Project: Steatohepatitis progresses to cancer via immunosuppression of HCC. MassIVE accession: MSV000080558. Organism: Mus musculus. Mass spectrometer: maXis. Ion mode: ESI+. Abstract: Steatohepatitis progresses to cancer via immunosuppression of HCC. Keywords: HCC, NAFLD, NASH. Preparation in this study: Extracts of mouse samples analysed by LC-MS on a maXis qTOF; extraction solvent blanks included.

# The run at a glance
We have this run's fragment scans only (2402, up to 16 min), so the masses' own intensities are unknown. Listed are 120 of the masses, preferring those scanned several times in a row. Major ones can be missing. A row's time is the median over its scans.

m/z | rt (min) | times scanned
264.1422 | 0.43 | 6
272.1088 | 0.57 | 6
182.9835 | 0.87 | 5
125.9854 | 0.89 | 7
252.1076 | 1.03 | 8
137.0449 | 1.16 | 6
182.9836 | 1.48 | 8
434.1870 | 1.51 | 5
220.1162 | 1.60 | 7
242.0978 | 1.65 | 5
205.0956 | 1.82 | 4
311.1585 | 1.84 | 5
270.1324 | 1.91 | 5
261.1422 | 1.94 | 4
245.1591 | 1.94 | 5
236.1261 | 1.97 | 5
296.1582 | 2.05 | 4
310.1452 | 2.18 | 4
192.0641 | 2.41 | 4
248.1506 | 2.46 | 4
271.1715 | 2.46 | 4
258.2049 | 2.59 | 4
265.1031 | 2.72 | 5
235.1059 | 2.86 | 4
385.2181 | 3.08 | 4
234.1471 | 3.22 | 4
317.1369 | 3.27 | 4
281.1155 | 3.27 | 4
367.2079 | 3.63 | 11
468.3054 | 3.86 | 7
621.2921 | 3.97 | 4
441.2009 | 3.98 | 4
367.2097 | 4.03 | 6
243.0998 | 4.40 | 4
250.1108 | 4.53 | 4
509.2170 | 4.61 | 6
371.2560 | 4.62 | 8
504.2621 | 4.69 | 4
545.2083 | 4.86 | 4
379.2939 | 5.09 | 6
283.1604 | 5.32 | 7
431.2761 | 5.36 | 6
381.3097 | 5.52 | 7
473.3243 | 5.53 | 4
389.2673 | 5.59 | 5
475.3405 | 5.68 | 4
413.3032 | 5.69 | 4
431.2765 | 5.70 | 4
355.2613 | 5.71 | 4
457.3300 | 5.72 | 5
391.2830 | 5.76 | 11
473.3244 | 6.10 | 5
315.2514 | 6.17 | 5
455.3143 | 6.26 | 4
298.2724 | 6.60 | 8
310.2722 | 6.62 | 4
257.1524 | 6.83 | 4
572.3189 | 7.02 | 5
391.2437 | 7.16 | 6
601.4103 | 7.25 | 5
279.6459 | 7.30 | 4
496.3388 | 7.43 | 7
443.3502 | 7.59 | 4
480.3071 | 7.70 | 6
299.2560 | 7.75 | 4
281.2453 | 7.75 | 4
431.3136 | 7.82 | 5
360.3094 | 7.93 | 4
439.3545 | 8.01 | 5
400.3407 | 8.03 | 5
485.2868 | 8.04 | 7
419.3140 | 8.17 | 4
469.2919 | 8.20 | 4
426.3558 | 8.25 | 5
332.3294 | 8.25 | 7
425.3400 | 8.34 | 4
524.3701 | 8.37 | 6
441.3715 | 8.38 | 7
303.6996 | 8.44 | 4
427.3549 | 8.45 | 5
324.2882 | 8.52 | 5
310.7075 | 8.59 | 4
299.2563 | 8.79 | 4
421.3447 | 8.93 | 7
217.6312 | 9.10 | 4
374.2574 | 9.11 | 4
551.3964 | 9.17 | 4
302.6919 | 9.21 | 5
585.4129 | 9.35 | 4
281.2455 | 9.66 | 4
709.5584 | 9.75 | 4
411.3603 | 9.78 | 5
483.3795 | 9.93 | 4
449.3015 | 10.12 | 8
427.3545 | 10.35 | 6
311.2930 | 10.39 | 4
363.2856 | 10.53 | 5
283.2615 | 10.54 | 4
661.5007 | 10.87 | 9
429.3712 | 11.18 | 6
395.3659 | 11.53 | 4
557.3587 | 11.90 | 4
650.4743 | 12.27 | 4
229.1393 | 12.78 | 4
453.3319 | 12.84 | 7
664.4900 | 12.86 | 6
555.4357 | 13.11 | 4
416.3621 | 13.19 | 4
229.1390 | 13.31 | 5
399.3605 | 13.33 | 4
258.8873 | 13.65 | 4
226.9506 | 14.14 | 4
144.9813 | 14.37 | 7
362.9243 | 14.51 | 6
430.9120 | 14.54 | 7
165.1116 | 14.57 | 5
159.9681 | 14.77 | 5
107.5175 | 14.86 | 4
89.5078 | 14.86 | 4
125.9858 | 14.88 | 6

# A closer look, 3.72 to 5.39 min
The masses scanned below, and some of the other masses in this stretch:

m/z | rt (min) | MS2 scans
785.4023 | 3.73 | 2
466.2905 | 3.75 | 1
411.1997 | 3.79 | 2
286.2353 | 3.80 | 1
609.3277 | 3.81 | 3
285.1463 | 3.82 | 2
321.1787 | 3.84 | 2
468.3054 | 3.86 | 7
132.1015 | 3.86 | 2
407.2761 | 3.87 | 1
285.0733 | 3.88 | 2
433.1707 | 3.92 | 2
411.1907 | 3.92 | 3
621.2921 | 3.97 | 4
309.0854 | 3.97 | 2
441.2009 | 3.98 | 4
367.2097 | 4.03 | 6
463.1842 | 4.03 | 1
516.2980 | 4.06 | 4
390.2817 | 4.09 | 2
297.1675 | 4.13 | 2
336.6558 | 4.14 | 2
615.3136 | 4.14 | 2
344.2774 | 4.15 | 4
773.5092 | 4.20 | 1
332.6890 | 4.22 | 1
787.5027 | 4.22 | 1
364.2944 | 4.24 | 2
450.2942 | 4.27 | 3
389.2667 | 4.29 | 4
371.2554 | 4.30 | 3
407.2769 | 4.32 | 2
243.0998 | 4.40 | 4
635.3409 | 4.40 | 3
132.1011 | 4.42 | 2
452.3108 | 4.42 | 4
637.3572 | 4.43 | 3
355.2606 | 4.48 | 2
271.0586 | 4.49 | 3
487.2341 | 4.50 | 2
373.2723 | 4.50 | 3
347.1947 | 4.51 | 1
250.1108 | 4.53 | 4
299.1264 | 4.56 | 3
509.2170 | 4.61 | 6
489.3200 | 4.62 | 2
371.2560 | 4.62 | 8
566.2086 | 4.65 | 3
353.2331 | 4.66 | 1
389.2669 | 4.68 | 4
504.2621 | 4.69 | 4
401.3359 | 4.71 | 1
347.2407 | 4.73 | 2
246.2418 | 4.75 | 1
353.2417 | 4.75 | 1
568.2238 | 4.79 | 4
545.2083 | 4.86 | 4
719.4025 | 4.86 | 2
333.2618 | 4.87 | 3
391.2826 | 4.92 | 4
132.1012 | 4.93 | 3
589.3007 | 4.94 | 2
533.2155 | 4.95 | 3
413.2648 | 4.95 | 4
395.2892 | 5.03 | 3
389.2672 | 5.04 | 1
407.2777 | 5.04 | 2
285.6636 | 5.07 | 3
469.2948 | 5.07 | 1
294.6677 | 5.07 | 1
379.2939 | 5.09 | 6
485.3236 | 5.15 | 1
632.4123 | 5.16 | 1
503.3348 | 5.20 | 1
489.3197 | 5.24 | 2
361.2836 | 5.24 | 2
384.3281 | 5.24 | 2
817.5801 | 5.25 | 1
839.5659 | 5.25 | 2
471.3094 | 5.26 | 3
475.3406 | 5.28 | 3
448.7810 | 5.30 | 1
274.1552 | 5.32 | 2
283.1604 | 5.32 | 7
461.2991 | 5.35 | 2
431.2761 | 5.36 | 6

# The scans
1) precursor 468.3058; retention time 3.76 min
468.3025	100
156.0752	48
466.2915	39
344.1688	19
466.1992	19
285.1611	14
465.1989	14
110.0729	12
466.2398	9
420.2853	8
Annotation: Ion formula probably C24H42N3O6+. A better scan would help confirm this.

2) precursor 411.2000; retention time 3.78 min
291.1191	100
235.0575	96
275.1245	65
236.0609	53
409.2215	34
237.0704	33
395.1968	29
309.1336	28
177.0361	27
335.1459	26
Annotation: Unassigned.

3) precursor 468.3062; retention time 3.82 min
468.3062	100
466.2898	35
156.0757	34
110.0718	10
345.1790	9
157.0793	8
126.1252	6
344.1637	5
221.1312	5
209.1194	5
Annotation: Ion formula probably C24H42N3O6+. A better scan would help confirm this.

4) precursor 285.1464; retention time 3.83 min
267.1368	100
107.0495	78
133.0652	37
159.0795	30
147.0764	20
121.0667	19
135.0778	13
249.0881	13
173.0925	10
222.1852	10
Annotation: Ion formula probably C18H21O3+.
Assigned peaks: 107.0495: C7H7O+; 133.0652: C9H9O+; 159.0795: C11H11O+; 267.1368: C18H19O2+
Candidates, with the chance of each: 0.26 Enterodiol, OCC(Cc1cccc(O)c1)C(CO)Cc1cccc(O)c1 as [M+H-H2O]+; 0.04 Oc1cccc(CC2COCC2Cc2cccc(O)c2)c1 as [M+H]+; 0.70 other

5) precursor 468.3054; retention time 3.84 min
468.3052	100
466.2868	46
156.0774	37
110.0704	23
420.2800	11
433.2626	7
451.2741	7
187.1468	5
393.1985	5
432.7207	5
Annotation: Ion formula probably C24H42N3O6+. A better scan would help confirm this.

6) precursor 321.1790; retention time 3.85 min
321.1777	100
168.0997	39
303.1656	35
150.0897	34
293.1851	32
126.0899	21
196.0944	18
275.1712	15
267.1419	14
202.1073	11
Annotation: The ion is C17H25N2O4+. A better scan would help confirm this.

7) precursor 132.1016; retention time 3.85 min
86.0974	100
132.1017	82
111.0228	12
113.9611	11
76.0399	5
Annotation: Tentatively Leucine, CC(C)CC(N)C(=O)O or a related isomer (C6H13NO2, [M+H]+). Likely class: Carboxylic acids and derivatives.
Assigned peaks: 76.0399: C2H6NO2+; 86.0974: C5H12N+; 132.1017: precursor

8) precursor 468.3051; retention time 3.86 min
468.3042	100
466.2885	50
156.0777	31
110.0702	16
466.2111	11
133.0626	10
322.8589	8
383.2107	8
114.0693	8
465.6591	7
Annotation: Ion formula probably C24H42N3O6+. A better scan would help confirm this.

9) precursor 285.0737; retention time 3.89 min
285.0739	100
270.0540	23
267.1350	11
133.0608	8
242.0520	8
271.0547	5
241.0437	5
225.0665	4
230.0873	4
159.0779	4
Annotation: Ion formula probably C16H13O5+.

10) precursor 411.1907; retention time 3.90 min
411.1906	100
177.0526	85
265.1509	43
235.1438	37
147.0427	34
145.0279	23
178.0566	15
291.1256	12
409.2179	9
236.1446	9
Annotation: [M+H]+ of C23H26N2O5; best candidate, uncertain: COc1cc(C=CC(=O)NCCCCNC(=O)C=Cc2ccc(O)cc2)ccc1O. A better scan would help confirm this.
Assigned peaks: 145.0279: C9H5O2+; 147.0427: C9H7O2+; 177.0526: C10H9O3+; 235.1438: C13H19N2O2+; 411.1906: precursor
Candidates for C23H26N2O5 [M+H]+, with the chance of each: 0.67 COc1cc(C=CC(=O)NCCCCNC(=O)C=Cc2ccc(O)cc2)ccc1O; 0.07 Coumaroyl feruloylputrescine, COc1cc(C=CC(=O)N(CCCCN)C(=O)C=Cc2ccc(O)cc2)ccc1O; 0.26 other

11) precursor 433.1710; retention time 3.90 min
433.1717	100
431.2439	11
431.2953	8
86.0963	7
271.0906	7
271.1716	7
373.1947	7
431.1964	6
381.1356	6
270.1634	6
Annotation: Appears at about the same time as scan 10, and the two masses fit one molecule, C23H26N2O5, as [M+H]+ there and [M+Na]+ here. So this ion is probably C23H26N2NaO5+.

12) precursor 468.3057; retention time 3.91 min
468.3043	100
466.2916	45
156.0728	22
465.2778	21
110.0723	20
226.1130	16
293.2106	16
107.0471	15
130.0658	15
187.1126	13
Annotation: Ion formula probably C24H42N3O6+. A better scan would help confirm this.

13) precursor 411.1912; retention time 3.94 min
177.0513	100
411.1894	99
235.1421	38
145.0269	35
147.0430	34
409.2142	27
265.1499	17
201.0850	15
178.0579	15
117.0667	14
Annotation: Ion formula probably C23H27N2O5+. Likely class: Cinnamic acids and derivatives.
Assigned peaks: 117.0667: C4H9N2O2+; 145.0269: C9H5O2+; 147.0430: C9H7O2+; 177.0513: C5H9N2O5+; 201.0850: C8H13N2O4+; 235.1421: C13H19N2O2+; 411.1894: precursor
Candidates for C23H26N2O5 [M+H]+, with the chance of each: 0.38 COc1cc(C=CC(=O)NCCCCNC(=O)C=Cc2ccc(O)cc2)ccc1O; 0.62 other

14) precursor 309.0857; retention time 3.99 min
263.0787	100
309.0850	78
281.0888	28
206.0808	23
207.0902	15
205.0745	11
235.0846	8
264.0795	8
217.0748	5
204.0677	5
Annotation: [M+H]+ of C17H12N2O4, probably Flazin, O=C(O)c1cc2c([nH]c3ccccc32)c(-c2ccc(CO)o2)n1.
Assigned peaks: 205.0745: C14H9N2+; 207.0902: C14H11N2+; 217.0748: C15H9N2+; 235.0846: C15H11N2O+; 263.0787: C16H11N2O2+; 281.0888: C16H13N2O3+; 309.0850: precursor
Candidates for C17H12N2O4 [M+H]+, with the chance of each: 0.79 Flazin, O=C(O)c1cc2c([nH]c3ccccc32)c(-c2ccc(CO)o2)n1; 0.21 other

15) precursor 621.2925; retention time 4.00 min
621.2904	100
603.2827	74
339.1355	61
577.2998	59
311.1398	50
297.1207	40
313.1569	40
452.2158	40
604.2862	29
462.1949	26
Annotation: Ion C33H41N4O8+, likely [M+H]+ of C33H40N4O8; structure open. A better scan would help confirm this.
Assigned peaks: 452.2158: C25H30N3O5+; 577.2998: C32H41N4O6+; 603.2827: C33H39N4O7+; 621.2904: precursor

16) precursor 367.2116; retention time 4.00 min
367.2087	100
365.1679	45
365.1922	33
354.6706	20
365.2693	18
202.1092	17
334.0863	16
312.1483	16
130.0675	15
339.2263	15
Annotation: Ion formula probably C20H31O6+. A better scan would help confirm this. Some main peaks are unassigned, so the spectrum may be mixed.

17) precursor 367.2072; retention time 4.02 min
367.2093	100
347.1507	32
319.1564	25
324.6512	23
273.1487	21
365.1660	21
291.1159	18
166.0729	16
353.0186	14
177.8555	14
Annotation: Ion formula probably C20H31O6+. A better scan would help confirm this. Some main peaks are unassigned, so the spectrum may be mixed.

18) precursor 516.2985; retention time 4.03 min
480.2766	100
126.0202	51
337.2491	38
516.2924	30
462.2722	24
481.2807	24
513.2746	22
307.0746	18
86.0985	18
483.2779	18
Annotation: Tentatively taurohyocholic acid, CC(CCC(=O)NCCS(=O)(=O)O)C1CCC2C3C(O)C(O)C4CC(O)CCC4(C)C3CCC12C or a related isomer (C26H45NO7S, [M+H]+).
Assigned peaks: 337.2491: C24H33O+; 480.2766: C26H42NO5S+; 516.2924: precursor
Candidates for C26H45NO7S [M+H]+, with the chance of each: 0.22 taurohyocholic acid, CC(CCC(=O)NCCS(=O)(=O)O)C1CCC2C3C(O)C(O)C4CC(O)CCC4(C)C3CCC12C; 0.07 CC(CCC(=O)NCCS(=O)(=O)O)C1CCC2C3(O)CCC4CC(O)CCC4(C)C3CC(O)C12C; 0.05 CC(CC(O)C(=O)NCCS(=O)(=O)O)C1CCC2C3C(O)CC4CC(O)CCC4(C)C3CCC12C; 0.66 other

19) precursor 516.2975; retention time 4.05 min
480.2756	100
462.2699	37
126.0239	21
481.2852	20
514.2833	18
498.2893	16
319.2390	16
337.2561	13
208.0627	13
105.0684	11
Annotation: Ion formula probably C26H46NO7S+.
Assigned peaks: 105.0684: C8H9+; 208.0627: C7H14NO4S+; 319.2390: C24H31+; 462.2699: C26H40NO4S+; 480.2756: C26H42NO5S+; 498.2893: C26H44NO6S+
Candidates for C26H45NO7S [M+H]+, with the chance of each: 0.07 taurohyocholic acid, CC(CCC(=O)NCCS(=O)(=O)O)C1CCC2C3C(O)C(O)C4CC(O)CCC4(C)C3CCC12C; 0.04 CC(CCC(=O)NCCS(=O)(=O)O)C1CCC2C3(O)CCC4CC(O)CCC4(C)C3CC(O)C12C; 0.89 other

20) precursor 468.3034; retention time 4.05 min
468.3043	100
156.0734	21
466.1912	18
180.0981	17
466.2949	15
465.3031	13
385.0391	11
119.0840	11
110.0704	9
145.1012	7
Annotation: Ion formula probably C24H42N3O6+. A better scan would help confirm this.

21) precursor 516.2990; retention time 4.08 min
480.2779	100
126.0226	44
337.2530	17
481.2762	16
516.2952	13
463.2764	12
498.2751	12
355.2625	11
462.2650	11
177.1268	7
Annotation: Tentatively taurohyocholic acid, CC(CCC(=O)NCCS(=O)(=O)O)C1CCC2C3C(O)C(O)C4CC(O)CCC4(C)C3CCC12C or a related isomer (C26H45NO7S, [M+H]+).
Assigned peaks: 126.0226: C2H8NO3S+; 177.1268: C12H17O+; 462.2650: C26H40NO4S+; 480.2779: C26H42NO5S+; 516.2952: precursor
Candidates for C26H45NO7S [M+H]+, with the chance of each: 0.22 taurohyocholic acid, CC(CCC(=O)NCCS(=O)(=O)O)C1CCC2C3C(O)C(O)C4CC(O)CCC4(C)C3CCC12C; 0.05 CC(CCC(=O)NCCS(=O)(=O)O)C1CCC2C3(O)CCC4CC(O)CCC4(C)C3CC(O)C12C; 0.73 other

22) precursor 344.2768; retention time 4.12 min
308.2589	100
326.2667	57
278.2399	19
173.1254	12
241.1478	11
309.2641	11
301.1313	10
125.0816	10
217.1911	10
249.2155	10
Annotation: Ion formula probably C19H38NO4+.
Assigned peaks: 308.2589: C19H34NO2+; 326.2667: C19H36NO3+

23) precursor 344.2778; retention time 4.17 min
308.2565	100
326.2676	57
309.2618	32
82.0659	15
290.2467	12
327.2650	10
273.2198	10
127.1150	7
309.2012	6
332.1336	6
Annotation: The ion is C19H38NO4+.
Assigned peaks: 82.0659: C5H8N+; 273.2198: C19H29O+; 290.2467: C19H32NO+; 308.2565: C19H34NO2+; 326.2676: C19H36NO3+

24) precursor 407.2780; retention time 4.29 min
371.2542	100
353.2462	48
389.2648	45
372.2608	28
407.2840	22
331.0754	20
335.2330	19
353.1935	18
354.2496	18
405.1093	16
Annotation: The ion is C24H39O5+.
Assigned peaks: 335.2330: C24H31O+; 353.2462: C24H33O2+; 371.2542: C24H35O3+; 389.2648: C24H37O4+

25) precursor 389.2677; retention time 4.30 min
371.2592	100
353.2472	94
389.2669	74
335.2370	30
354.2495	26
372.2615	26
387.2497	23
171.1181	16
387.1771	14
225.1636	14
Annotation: The ion is C24H37O4+. Likely class: Steroids and steroid derivatives.
Assigned peaks: 171.1181: C13H15+; 225.1636: C17H21+; 335.2370: C24H31O+; 353.2472: C24H33O2+; 371.2592: C24H35O3+; 389.2669: precursor
Candidates, with the chance of each: 0.04 3beta-Hydroxy-11-oxo-5beta-chol-8-en-24-oic Acid, CC(CCC(=O)O)C1CCC2C3=C(C(=O)CC21C)C1(C)CCC(O)CC1CC3 as [M+H]+; 0.04 3,12-Diketocholanic acid, CC(CCC(=O)O)C1CCC2C3CCC4CC(=O)CCC4(C)C3CC(=O)C12C as [M+H]+; 0.03 3beta,7alpha,12alpha-Trihydroxychol-5-en-24-oic Acid, CC(CCC(=O)O)C1CCC2C3C(O)C=C4CC(O)CCC4(C)C3CC(O)C12C as [M+H-H2O]+; 0.89 other

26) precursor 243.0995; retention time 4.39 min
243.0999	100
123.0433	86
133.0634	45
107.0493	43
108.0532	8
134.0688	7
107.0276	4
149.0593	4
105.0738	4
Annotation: [M+H]+, C15H14O3, Oc1ccc(C2COc3cc(O)ccc3C2)cc1, Equol [level 2] Stereochemistry is not determined.
Assigned peaks: 107.0493: C7H7O+ hydroxybenzyl; 123.0433: C7H7O2+; 133.0634: C9H9O+; 149.0593: C9H9O2+ (*C1COc2cc(O)ccc2C1); 243.0999: precursor

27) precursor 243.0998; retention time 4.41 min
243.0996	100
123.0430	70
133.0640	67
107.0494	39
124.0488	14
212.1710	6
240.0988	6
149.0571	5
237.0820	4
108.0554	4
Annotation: [M+H]+ of Equol (C15H14O3); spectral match. Oc1ccc(C2COc3cc(O)ccc3C2)cc1 Isomers are not excluded.
Assigned peaks: 107.0494: C7H7O+ hydroxybenzyl; 123.0430: C7H7O2+; 133.0640: C9H9O+; 243.0996: precursor

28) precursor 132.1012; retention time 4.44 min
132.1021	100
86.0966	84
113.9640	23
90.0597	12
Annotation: Ion C6H14NO2+, likely [M+H]+ of C6H13NO2; structure open. Likely class: Carboxylic acids and derivatives.
Assigned peaks: 86.0966: C5H12N+; 132.1021: precursor

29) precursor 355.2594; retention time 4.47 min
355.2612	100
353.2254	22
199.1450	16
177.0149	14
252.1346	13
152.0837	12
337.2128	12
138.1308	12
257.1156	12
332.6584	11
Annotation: Ion formula probably C24H35O2+. A better scan would help confirm this. Some main peaks are unassigned, so the spectrum may be mixed.

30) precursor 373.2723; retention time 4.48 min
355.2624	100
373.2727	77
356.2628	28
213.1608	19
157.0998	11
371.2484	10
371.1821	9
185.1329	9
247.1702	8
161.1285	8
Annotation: The ion is C24H37O3+. Likely class: Steroids and steroid derivatives.
Assigned peaks: 157.0998: C12H13+; 185.1329: C14H17+; 247.1702: C16H23O2+; 355.2624: C24H35O2+; 373.2727: precursor

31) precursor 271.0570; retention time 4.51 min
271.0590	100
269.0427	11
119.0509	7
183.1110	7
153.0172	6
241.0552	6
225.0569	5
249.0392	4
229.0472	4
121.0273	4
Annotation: Ion formula probably C15H11O5+. A better scan would help confirm this.

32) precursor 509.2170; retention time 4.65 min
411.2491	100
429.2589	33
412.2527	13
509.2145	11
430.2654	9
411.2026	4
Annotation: Ion C24H38NaO8S+, likely [M+Na]+ of C24H38O8S; structure open. Likely class: Steroids and steroid derivatives.
Assigned peaks: 411.2491: C24H36NaO4+; 429.2589: C24H38NaO5+; 509.2145: precursor
Candidates for C24H38O8S [M+Na]+, with the chance of each: 0.13 CC(CCC(=O)O)C1CCC2C3C(O)CC4CC(OS(=O)(=O)O)CCC4(C)C3CC(=O)C12C (in silico); 0.13 CC(CCC(=O)O)C1CCC2C3C(OS(=O)(=O)O)CC4CC(=O)CCC4(C)C3CC(O)C12C; 0.03 CC(CCC(=O)O)C1CCC2C3C(=O)CC4CC(O)CCC4(C)C3CC(OS(=O)(=O)O)C12C (in silico); 0.71 other

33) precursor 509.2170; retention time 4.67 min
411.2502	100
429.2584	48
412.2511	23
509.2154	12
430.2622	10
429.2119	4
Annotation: Ion C24H38NaO8S+, likely [M+Na]+ of C24H38O8S; structure open.
Assigned peaks: 411.2502: C24H36NaO4+; 429.2584: C24H38NaO5+; 509.2154: precursor
Candidates for C24H38O8S [M+Na]+, with the chance of each: 0.13 CC(CCC(=O)O)C1CCC2C3C(O)CC4CC(OS(=O)(=O)O)CCC4(C)C3CC(=O)C12C (in silico); 0.13 CC(CCC(=O)O)C1CCC2C3C(OS(=O)(=O)O)CC4CC(=O)CCC4(C)C3CC(O)C12C; 0.03 CC(CCC(=O)O)C1CCC2C3C(=O)CC4CC(O)CCC4(C)C3CC(OS(=O)(=O)O)C12C (in silico); 0.71 other

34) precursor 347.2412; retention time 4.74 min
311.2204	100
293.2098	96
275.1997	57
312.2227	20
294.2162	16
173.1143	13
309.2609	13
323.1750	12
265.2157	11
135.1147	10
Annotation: Ion C18H35O6+, likely [M+H]+ of C18H34O6; structure open.
Assigned peaks: 265.2157: C17H29O2+; 275.1997: C18H27O2+; 293.2098: C18H29O3+; 311.2204: C18H31O4+
Candidates for C18H34O6 [M+H]+, with the chance of each: 0.46 Phloionic acid, O=C(O)CCCCCCCC(O)C(O)CCCCCCCC(=O)O; 0.03 13-(2,3-dihydroxycyclopentyl)-6,7-dihydroxytridecanoic acid, O=C(O)CCCCC(O)C(O)CCCCCCC1CCC(O)C1O; 0.51 other

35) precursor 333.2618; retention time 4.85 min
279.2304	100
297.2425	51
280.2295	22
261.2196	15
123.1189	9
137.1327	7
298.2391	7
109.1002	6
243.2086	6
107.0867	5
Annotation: Ion C18H37O5+, likely [M+H]+ of C18H36O5; structure open.
Assigned peaks: 107.0867: C8H11+; 109.1002: C8H13+; 137.1327: C10H17+; 243.2086: C18H27+; 261.2196: C18H29O+; 279.2304: C18H31O2+; 297.2425: C18H33O3+

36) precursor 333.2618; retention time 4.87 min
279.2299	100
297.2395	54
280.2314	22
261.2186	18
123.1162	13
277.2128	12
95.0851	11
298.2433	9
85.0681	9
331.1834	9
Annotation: Ion C18H37O5+, likely [M+H]+ of C18H36O5; structure open.
Assigned peaks: 95.0851: C7H11+; 123.1162: C9H15+; 261.2186: C18H29O+; 279.2299: C18H31O2+; 297.2395: C18H33O3+

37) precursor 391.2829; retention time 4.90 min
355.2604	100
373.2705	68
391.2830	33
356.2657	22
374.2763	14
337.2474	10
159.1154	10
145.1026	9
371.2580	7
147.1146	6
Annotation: Level 3: C24H40O5 | [M+H-H2O]+ | cholic acid or isomer | CC(CCC(=O)O)C1CCC2C3C(O)CC4CC(O)CCC4(C)C3CC(O)C12C.
Assigned peaks: 145.1026: C11H13+; 159.1154: C12H15+; 355.2604: C24H35O2+; 373.2705: C24H37O3+; 391.2830: precursor

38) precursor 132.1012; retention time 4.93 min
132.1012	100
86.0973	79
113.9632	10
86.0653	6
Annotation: Ion C6H14NO2+, likely [M+H]+ of C6H13NO2; structure open.
Assigned peaks: 86.0973: C5H12N+; 132.1012: precursor

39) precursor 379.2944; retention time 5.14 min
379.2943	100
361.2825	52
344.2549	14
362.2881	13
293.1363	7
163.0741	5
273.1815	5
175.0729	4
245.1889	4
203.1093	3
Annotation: Ion C22H39N2O3+, likely [M+H]+ of C22H38N2O3; structure open.
Assigned peaks: 163.0741: C10H11O2+; 245.1889: C17H25O+; 344.2549: C22H34NO2+; 361.2825: C22H37N2O2+; 379.2943: precursor

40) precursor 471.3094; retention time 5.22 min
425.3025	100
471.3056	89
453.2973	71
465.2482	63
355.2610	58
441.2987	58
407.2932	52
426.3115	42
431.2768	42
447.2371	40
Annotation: The ion is C29H43O5+.
Assigned peaks: 355.2610: C24H35O2+; 407.2932: C28H39O2+; 425.3025: C28H41O3+; 431.2768: C26H39O5+; 441.2987: C28H41O4+; 453.2973: C29H41O4+; 471.3056: precursor

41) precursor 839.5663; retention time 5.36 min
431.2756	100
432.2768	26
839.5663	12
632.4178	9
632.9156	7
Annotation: The ion is C48H80NaO10+.

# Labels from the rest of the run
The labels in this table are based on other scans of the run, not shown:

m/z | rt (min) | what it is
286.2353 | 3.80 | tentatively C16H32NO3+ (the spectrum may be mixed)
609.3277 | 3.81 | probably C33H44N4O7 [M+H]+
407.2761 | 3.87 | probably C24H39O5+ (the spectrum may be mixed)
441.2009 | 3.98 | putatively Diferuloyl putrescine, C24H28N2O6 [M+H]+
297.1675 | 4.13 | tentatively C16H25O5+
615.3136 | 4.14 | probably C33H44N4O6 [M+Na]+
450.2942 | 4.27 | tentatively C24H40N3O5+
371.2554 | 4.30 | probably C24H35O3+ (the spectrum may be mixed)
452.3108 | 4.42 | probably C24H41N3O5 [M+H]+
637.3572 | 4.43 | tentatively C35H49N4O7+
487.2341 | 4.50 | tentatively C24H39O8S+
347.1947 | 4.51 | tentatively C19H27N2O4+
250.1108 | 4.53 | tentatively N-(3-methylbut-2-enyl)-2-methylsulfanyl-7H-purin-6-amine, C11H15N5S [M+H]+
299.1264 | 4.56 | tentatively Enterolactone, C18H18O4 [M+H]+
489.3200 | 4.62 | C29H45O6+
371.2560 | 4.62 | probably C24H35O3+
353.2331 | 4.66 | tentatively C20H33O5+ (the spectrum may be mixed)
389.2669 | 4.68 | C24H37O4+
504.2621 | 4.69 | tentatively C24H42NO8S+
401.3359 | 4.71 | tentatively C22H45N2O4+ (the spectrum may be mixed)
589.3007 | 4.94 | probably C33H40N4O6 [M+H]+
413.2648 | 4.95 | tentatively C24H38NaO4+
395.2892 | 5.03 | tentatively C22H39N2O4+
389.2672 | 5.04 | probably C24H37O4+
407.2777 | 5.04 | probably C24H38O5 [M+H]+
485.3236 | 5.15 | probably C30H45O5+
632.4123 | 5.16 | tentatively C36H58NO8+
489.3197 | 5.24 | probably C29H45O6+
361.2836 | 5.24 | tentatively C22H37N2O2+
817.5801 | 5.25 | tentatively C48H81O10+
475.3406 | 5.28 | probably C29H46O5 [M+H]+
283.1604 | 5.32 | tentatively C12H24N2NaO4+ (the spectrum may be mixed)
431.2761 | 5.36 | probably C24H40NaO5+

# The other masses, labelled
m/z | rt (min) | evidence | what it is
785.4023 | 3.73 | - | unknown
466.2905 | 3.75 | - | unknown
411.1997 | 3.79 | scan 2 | unknown
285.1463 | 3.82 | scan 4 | tentatively C18H21O3+
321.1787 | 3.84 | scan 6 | probably C17H25N2O4+
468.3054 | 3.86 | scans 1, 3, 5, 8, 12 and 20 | tentatively C24H42N3O6+
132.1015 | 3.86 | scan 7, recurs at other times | tentatively Leucine or an isomer, C6H13NO2 [M+H]+ (perhaps background, or a peak's tail)
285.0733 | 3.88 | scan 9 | tentatively C16H13O5+
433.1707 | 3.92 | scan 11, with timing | probably [M+Na]+ of the molecule that gives 411.1907 (C23H26N2O5)
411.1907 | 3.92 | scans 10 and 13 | tentatively COc1cc(C=CC(=O)NCCCCNC(=O)C=Cc2ccc(O)cc2)ccc1O, C23H26N2O5 [M+H]+
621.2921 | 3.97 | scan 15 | probably C33H40N4O8 [M+H]+
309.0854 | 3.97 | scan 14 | likely Flazin, C17H12N2O4 [M+H]+
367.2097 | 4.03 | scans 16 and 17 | tentatively C20H31O6+ (the spectrum may be mixed)
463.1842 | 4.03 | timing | probably [M+Na]+ of the molecule that gives 441.2009 (putatively Diferuloyl putrescine)
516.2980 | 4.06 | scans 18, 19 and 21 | tentatively taurohyocholic acid or an isomer, C26H45NO7S [M+H]+
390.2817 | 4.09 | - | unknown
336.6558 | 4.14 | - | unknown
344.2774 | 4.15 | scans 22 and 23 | tentatively C19H38NO4+
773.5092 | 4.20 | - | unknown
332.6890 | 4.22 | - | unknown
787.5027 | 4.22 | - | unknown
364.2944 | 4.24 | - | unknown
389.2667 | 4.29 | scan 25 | C24H37O4+
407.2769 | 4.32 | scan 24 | C24H39O5+
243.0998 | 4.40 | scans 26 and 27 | putatively Equol, C15H14O3 [M+H]+
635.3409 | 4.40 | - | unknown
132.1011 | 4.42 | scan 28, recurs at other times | probably C6H13NO2 [M+H]+ (perhaps background, or a peak's tail)
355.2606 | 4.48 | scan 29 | tentatively C24H35O2+ (the spectrum may be mixed)
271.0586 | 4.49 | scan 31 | tentatively C15H11O5+
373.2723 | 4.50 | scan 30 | C24H37O3+
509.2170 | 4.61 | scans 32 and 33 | probably C24H38O8S [M+Na]+
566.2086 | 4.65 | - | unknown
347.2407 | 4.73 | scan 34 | probably C18H34O6 [M+H]+
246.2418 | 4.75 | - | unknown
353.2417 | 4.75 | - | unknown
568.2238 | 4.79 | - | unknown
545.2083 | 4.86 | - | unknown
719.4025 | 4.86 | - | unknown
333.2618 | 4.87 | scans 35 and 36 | probably C18H36O5 [M+H]+
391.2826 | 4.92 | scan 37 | tentatively cholic acid or an isomer, C24H40O5 [M+H-H2O]+
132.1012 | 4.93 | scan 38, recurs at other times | probably C6H13NO2 [M+H]+ (perhaps background, or a peak's tail)
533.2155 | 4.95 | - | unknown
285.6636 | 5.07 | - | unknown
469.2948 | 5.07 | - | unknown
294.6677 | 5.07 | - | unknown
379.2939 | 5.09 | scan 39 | probably C22H38N2O3 [M+H]+
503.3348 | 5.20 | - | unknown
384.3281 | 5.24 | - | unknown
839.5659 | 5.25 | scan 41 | C48H80NaO10+
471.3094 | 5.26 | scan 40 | C29H43O5+
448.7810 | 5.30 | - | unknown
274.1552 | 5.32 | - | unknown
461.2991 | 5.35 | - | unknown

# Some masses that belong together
- At 3.92 min, 2 masses probably come from one molecule, tentatively COc1cc(C=CC(=O)NCCCCNC(=O)C=Cc2ccc(O)cc2)ccc1O (C23H26N2O5): 411.1907 [M+H]+ and 433.1707 [M+Na]+.
- At 3.98 min, 2 masses probably come from one molecule, putatively Diferuloyl putrescine (C24H28N2O6): 441.2009 [M+H]+ and 463.1842 [M+Na]+.